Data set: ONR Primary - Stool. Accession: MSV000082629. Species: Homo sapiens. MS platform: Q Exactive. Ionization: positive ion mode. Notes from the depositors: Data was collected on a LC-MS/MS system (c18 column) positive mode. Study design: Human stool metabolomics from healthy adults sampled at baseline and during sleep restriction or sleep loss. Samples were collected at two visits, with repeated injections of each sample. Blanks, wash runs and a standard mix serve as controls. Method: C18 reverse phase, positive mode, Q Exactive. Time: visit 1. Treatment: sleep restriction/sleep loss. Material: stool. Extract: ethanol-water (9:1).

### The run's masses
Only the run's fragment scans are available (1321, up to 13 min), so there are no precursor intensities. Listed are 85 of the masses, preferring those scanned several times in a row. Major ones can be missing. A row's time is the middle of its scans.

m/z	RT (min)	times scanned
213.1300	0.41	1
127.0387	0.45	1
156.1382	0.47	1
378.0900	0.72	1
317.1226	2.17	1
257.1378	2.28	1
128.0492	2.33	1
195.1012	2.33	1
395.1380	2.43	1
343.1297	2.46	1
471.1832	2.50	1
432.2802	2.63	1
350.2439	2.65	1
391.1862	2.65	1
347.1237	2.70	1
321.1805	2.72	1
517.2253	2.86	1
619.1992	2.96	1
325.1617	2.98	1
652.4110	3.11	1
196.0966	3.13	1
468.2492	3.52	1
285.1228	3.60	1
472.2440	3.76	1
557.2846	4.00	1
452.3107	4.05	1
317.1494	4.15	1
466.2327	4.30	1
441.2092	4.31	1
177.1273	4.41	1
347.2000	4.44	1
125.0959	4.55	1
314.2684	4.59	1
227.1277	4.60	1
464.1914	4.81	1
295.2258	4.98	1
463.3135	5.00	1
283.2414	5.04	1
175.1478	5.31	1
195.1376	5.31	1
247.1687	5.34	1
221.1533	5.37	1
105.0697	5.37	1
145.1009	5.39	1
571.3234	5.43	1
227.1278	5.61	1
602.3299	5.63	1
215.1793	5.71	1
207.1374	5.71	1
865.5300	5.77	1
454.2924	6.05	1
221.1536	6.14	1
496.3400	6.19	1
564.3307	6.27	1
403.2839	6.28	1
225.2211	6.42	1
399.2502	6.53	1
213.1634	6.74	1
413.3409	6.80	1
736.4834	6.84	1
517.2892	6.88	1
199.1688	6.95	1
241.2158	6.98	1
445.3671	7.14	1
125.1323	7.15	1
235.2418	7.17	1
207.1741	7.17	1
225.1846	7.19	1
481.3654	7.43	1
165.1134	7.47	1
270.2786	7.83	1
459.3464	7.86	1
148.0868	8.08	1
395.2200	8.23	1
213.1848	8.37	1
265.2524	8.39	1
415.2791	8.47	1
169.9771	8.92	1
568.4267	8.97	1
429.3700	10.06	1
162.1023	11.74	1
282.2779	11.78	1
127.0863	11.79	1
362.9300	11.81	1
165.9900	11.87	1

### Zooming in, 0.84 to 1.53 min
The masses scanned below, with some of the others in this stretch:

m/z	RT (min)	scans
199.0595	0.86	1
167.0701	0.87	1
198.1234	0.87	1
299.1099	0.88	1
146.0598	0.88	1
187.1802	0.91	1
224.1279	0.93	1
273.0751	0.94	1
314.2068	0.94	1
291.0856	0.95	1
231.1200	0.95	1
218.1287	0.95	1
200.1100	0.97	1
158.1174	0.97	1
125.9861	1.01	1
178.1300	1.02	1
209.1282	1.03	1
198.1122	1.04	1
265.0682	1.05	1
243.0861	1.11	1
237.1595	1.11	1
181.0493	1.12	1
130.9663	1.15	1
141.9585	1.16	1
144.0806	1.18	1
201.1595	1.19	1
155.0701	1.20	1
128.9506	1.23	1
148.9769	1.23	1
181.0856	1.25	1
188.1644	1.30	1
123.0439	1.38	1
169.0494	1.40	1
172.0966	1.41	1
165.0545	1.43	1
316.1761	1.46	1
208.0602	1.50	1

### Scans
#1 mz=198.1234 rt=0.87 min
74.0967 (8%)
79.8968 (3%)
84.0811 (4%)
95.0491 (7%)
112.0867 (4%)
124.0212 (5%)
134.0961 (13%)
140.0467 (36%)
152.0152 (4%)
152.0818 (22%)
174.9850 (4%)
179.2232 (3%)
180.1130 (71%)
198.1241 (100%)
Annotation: Ion C9H16N3O2+, likely [M+H]+ of C9H15N3O2; structure open. (p = 0.77).
Peak formulas, by exact mass:
- 74.0967 = C4H12N+ (loss of C5H4N2O2)
- 84.0811 = C5H10N+ (loss of C4H6N2O2)
- 95.0491 = C6H7O+ (loss of C3H9N3O)
- 112.0867 = C5H10N3+ (loss of C4H6O2)
- 152.0818 = C7H10N3O+ (loss of C2H6O)
- 180.1130 = C9H14N3O+ (loss of H2O)
- 198.1241 = precursor

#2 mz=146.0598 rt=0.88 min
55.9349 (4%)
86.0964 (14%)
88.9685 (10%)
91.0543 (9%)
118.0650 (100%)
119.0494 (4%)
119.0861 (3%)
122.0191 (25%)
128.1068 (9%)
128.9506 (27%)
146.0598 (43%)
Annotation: Composition C9H8NO+; not identified further. (p = 1.00).
Peak formulas, by exact mass:
- 91.0543 = C7H7+ (loss of C2HNO)
- 118.0650 = C8H8N+ (loss of CO)
- 146.0598 = precursor

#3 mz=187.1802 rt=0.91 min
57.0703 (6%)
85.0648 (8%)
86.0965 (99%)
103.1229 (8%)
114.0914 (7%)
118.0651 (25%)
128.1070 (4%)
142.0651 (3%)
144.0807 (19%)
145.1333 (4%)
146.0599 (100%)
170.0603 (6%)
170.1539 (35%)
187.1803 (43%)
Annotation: Ion C10H23N2O+, likely [M+H]+ of C10H22N2O; structure open.

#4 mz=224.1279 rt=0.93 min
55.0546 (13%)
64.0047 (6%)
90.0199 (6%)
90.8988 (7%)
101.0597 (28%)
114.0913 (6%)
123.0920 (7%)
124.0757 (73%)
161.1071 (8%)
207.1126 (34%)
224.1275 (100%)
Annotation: Ion formula probably C12H18NO3+. Another ion of the same compound would help confirm this. (p = 0.75).
Peak formulas, by exact mass:
- 55.0546 = C4H7+ (loss of C8H11NO3)
- 101.0597 = C5H9O2+ (loss of C7H9NO)
- 114.0913 = C6H12NO+ (loss of C6H6O2)
- 124.0757 = C7H10NO+ (loss of C5H8O2)
- 224.1275 = precursor

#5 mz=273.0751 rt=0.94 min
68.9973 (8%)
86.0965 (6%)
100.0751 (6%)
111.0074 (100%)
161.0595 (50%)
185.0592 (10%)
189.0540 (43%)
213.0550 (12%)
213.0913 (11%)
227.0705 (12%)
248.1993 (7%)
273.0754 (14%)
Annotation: Composition C15H13O5+; not identified further. (p = 0.98).
Peak formulas, by exact mass:
- 68.9973 = C3HO2+
- 111.0074 = C5H3O3+ (loss of C10H10O2)
- 161.0595 = C10H9O2+ (loss of C5H4O3)
- 185.0592 = C12H9O2+ (loss of C3H4O3)
- 189.0540 = C11H9O3+ (loss of C4H4O2)
- 213.0550 = C13H9O3+ (loss of C2H4O2)
- 227.0705 = C14H11O3+ (loss of CH2O2)
- 273.0754 = precursor

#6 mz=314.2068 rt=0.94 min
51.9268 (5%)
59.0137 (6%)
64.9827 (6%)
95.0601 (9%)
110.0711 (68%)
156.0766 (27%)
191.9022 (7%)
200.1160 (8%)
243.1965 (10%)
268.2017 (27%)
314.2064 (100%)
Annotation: Composition C15H28N3O4+; not identified further. (p = 0.99).
Peak formulas, by exact mass:
- 59.0137 = C2H3O2+
- 95.0601 = C5H7N2+
- 110.0711 = C5H8N3+
- 156.0766 = C6H10N3O2+ (loss of C9H18O2)
- 268.2017 = C14H26N3O2+ (loss of CH2O2)
- 314.2064 = precursor

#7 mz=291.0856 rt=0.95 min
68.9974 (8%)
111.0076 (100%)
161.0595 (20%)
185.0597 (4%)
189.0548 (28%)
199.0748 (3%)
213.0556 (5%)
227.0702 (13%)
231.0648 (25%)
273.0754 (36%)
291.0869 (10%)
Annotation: Ion C15H15O6+, likely [M+H]+ of C15H14O6; structure open. (p = 0.91).
Peak formulas, by exact mass:
- 68.9974 = C3HO2+
- 111.0076 = C5H3O3+ (loss of C10H12O3)
- 161.0595 = C10H9O2+ (loss of C5H6O4)
- 185.0597 = C12H9O2+ (loss of C3H6O4)
- 189.0548 = C11H9O3+ (loss of C4H6O3)
- 227.0702 = C14H11O3+ (loss of CH2O2 + H2O)
- 231.0648 = C13H11O4+ (loss of C2H4O2)
- 273.0754 = C15H13O5+ (loss of H2O)
- 291.0869 = precursor

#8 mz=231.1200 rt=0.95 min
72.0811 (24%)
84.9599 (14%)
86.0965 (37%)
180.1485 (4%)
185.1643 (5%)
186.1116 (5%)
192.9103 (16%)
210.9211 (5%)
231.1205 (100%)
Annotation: Fragments with one fitting formula: 86.0965 C5H12N+, 72.0811 C4H10N+. Possible markers: 86.0965 (leucine or isoleucine immonium). Formula: undetermined. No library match.

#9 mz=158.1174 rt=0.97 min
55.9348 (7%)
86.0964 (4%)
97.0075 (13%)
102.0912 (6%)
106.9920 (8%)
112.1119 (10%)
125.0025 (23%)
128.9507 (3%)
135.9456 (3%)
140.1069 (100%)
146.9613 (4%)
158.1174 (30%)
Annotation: Composition C8H16NO2+; not identified further. (p = 0.99).
Peak formulas, by exact mass:
- 102.0912 = C5H12NO+ (loss of C3H4O)
- 112.1119 = C7H14N+ (loss of CH2O2)
- 140.1069 = C8H14NO+ (loss of H2O)
- 158.1174 = precursor

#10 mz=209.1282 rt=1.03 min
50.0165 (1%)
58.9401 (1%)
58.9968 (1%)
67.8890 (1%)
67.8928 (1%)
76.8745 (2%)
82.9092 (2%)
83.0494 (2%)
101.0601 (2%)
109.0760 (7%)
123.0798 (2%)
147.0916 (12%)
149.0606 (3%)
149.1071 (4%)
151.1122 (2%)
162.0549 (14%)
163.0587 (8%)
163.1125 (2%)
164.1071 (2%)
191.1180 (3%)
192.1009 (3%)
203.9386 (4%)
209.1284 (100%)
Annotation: Ion formula probably C11H17N2O2+. (p = 0.74).
Peak formulas, by exact mass:
- 83.0494 = C5H7O+ (loss of C6H10N2O)
- 101.0601 = C5H9O2+ (loss of C6H8N2)
- 109.0760 = C6H9N2+ (loss of C5H8O2)
- 123.0798 = C8H11O+ (loss of C3H6N2O)
- 147.0916 = C9H11N2+ (loss of C2H6O2)
- 149.0606 = C9H9O2+ (loss of C2H8N2)
- 149.1071 = C9H13N2+ (loss of C2H4O2)
- 151.1122 = C10H15O+ (loss of CH2N2O)
- 164.1071 = C10H14NO+ (loss of CH3NO)
- 191.1180 = C11H15N2O+ (loss of H2O)
- 192.1009 = C11H14NO2+ (loss of NH3)
- 209.1284 = precursor

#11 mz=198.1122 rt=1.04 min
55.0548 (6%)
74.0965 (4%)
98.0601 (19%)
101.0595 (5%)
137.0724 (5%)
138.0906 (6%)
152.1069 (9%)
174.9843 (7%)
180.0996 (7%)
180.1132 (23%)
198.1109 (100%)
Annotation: Neutral losses: CH2O2 to 152.1069, C2H4O2 to 138.0906. Fragments with one fitting formula: 152.1069 C9H14NO+, 101.0595 C5H9O2+, 98.0601 C5H8NO+, 74.0965 C4H12N+. Formula: undetermined. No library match.

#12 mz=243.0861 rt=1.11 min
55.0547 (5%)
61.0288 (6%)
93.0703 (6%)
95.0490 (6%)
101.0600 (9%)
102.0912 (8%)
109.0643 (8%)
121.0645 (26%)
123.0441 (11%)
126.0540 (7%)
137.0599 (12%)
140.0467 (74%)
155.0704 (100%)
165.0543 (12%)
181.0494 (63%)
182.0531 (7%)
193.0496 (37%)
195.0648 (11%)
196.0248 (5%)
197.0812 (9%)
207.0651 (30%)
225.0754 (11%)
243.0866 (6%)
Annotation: Ion C11H15O6+, likely [M+H]+ of C11H14O6; structure open. (p = 0.95).
Candidates for C11H14O6 [M+H]+, with the chance of each:
- 2,3-dihydroxy-1-(4-hydroxy-3,5-dimethoxyphenyl)propan-1-one, COc1cc(C(=O)C(O)CO)cc(OC)c1O: 0.48
- methyl 2-hydroxy-2-(4-hydroxy-3,5-dimethoxyphenyl)acetate, COC(=O)C(O)c1cc(OC)c(O)c(OC)c1: 0.04
- not listed: 0.48
Peak formulas, by exact mass:
- 55.0547 = C4H7+ (loss of C7H8O6)
- 61.0288 = C2H5O2+ (loss of C9H10O4)
- 93.0703 = C7H9+ (loss of C4H6O6)
- 95.0490 = C6H7O+ (loss of C5H8O5)
- 101.0600 = C5H9O2+ (loss of C6H6O4)
- 109.0643 = C7H9O+ (loss of C4H6O5)
- 121.0645 = C8H9O+ (loss of C3H6O5)
- 123.0441 = C7H7O2+ (loss of C4H8O4)
- 137.0599 = C8H9O2+ (loss of C3H6O4)
- 140.0467 = C7H8O3+•
- 155.0704 = C8H11O3+ (loss of C3H4O3)
- 165.0543 = C9H9O3+ (loss of C2H6O3)
- 181.0494 = C9H9O4+ (loss of C2H6O2)
- 193.0496 = C10H9O4+
- 195.0648 = C10H11O4+ (loss of CH4O2)
- 197.0812 = C10H13O4+ (loss of CH2O2)
- 207.0651 = C11H11O4+ (loss of 2 H2O)
- 225.0754 = C11H13O5+ (loss of H2O)
- 243.0866 = precursor

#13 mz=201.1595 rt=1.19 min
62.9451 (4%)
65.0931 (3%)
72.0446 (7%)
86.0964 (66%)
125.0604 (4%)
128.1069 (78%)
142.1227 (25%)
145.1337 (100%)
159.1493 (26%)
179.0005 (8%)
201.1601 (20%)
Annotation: Level 2: C10H20N2O2 | [M+H]+ | CCC(=O)NCCCCCNC(C)=O.
Peak formulas, by exact mass:
- 72.0446 = C3H6NO+ (loss of C7H15NO)
- 86.0964 = C5H12N+ (loss of C5H9NO2)
- 128.1069 = C7H14NO+ (loss of C3H7NO)
- 142.1227 = C8H16NO+ (piece *CCCCCNC(=O)CC)
- 145.1337 = C7H17N2O+ (piece *NCCCCCNC(C)=O)
- 159.1493 = C8H19N2O+ (loss of C2H2O)
- 201.1601 = precursor

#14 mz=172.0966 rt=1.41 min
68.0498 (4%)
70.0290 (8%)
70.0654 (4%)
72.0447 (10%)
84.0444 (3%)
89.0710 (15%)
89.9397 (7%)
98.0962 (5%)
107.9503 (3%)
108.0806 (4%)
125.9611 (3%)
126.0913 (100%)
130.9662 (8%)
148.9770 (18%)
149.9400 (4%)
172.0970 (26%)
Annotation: Composition C8H14NO3+; not identified further. (p = 1.00).
Peak formulas, by exact mass:
- 68.0498 = C4H6N+ (loss of C4H8O3)
- 70.0290 = C3H4NO+ (loss of C5H10O2)
- 72.0447 = C3H6NO+ (loss of C5H8O2)
- 98.0962 = C6H12N+ (loss of C2H2O3)
- 108.0806 = C7H10N+ (loss of CH2O2 + H2O)
- 126.0913 = C7H12NO+ (loss of CH2O2)
- 172.0970 = precursor

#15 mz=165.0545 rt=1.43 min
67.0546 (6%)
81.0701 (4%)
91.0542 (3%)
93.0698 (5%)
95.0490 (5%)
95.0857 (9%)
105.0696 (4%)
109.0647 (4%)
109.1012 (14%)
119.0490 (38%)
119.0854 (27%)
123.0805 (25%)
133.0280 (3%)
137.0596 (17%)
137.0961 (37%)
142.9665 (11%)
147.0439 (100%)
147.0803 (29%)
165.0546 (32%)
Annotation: Composition C9H9O3+; not identified further. (p = 1.00).
Peak formulas, by exact mass:
- 67.0546 = C5H7+ (loss of C4H2O3)
- 81.0701 = C6H9+ (loss of C3O3)
- 93.0698 = C7H9+ (loss of C2O3)
- 95.0490 = C6H7O+ (loss of C3H2O2)
- 119.0490 = C8H7O+ (loss of CH2O2)
- 137.0596 = C8H9O2+ (loss of CO)
- 147.0439 = C9H7O2+ (loss of H2O)
- 165.0546 = precursor

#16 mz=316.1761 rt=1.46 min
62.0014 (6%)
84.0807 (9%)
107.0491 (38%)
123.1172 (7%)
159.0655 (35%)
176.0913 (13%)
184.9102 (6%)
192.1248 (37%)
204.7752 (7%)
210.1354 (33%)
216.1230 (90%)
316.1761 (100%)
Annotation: Fragments with one fitting formula: 159.0655 C7H11O4+, 123.1172 C9H15+, 107.0491 C7H7O+, 84.0807 C5H10N+. Formula: undetermined. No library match.

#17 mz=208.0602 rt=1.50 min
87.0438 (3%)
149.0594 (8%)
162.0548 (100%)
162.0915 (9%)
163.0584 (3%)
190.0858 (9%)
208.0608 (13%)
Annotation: Ion C10H10NO4+, likely [M+H]+ of C10H9NO4; structure open. (p = 0.88).
Peak formulas, by exact mass:
- 149.0594 = C9H9O2+ (loss of CHNO2)
- 162.0548 = C9H8NO2+ (loss of CH2O2)
- 208.0608 = precursor

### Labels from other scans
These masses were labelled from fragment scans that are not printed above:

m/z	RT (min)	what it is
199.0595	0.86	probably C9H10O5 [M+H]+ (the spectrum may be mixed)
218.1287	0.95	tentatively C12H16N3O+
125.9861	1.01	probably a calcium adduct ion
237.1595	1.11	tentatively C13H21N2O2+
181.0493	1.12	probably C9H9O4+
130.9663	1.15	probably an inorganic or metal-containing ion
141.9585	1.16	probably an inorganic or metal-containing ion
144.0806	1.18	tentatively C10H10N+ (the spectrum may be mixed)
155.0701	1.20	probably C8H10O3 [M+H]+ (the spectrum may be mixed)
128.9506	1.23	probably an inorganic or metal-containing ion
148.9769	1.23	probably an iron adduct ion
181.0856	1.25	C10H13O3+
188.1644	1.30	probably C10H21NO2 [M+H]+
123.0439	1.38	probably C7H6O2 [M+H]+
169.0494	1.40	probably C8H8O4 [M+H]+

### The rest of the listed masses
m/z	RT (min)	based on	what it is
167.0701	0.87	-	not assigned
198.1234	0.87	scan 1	probably C9H15N3O2 [M+H]+
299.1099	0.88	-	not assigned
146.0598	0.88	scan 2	C9H8NO+
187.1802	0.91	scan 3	probably C10H22N2O [M+H]+
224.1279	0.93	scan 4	tentatively C12H18NO3+
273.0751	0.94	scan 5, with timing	probably [M+H-H2O]+ of the molecule that gives 291.0856 (C15H14O6)
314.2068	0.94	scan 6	C15H28N3O4+
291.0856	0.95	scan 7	probably C15H14O6 [M+H]+
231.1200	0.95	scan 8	not assigned
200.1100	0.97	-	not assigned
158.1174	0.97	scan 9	C8H16NO2+
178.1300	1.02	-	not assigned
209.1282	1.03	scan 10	tentatively C11H17N2O2+
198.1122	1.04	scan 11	not assigned
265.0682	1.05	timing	probably [M+Na]+ of the molecule that gives 243.0861 (C11H14O6)
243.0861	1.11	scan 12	probably C11H14O6 [M+H]+
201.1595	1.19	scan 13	putatively CCC(=O)NCCCCCNC(C)=O, C10H20N2O2 [M+H]+
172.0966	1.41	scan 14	C8H14NO3+
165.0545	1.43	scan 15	C9H9O3+
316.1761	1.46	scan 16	not assigned
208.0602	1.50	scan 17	probably C10H9NO4 [M+H]+

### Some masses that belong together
- At 0.95 min, 2 masses probably come from one molecule, C15H14O6: 291.0856 [M+H]+ and 273.0751 [M+H-H2O]+.
- At 1.11 min, 2 masses probably come from one molecule, C11H14O6: 243.0861 [M+H]+ and 265.0682 [M+Na]+.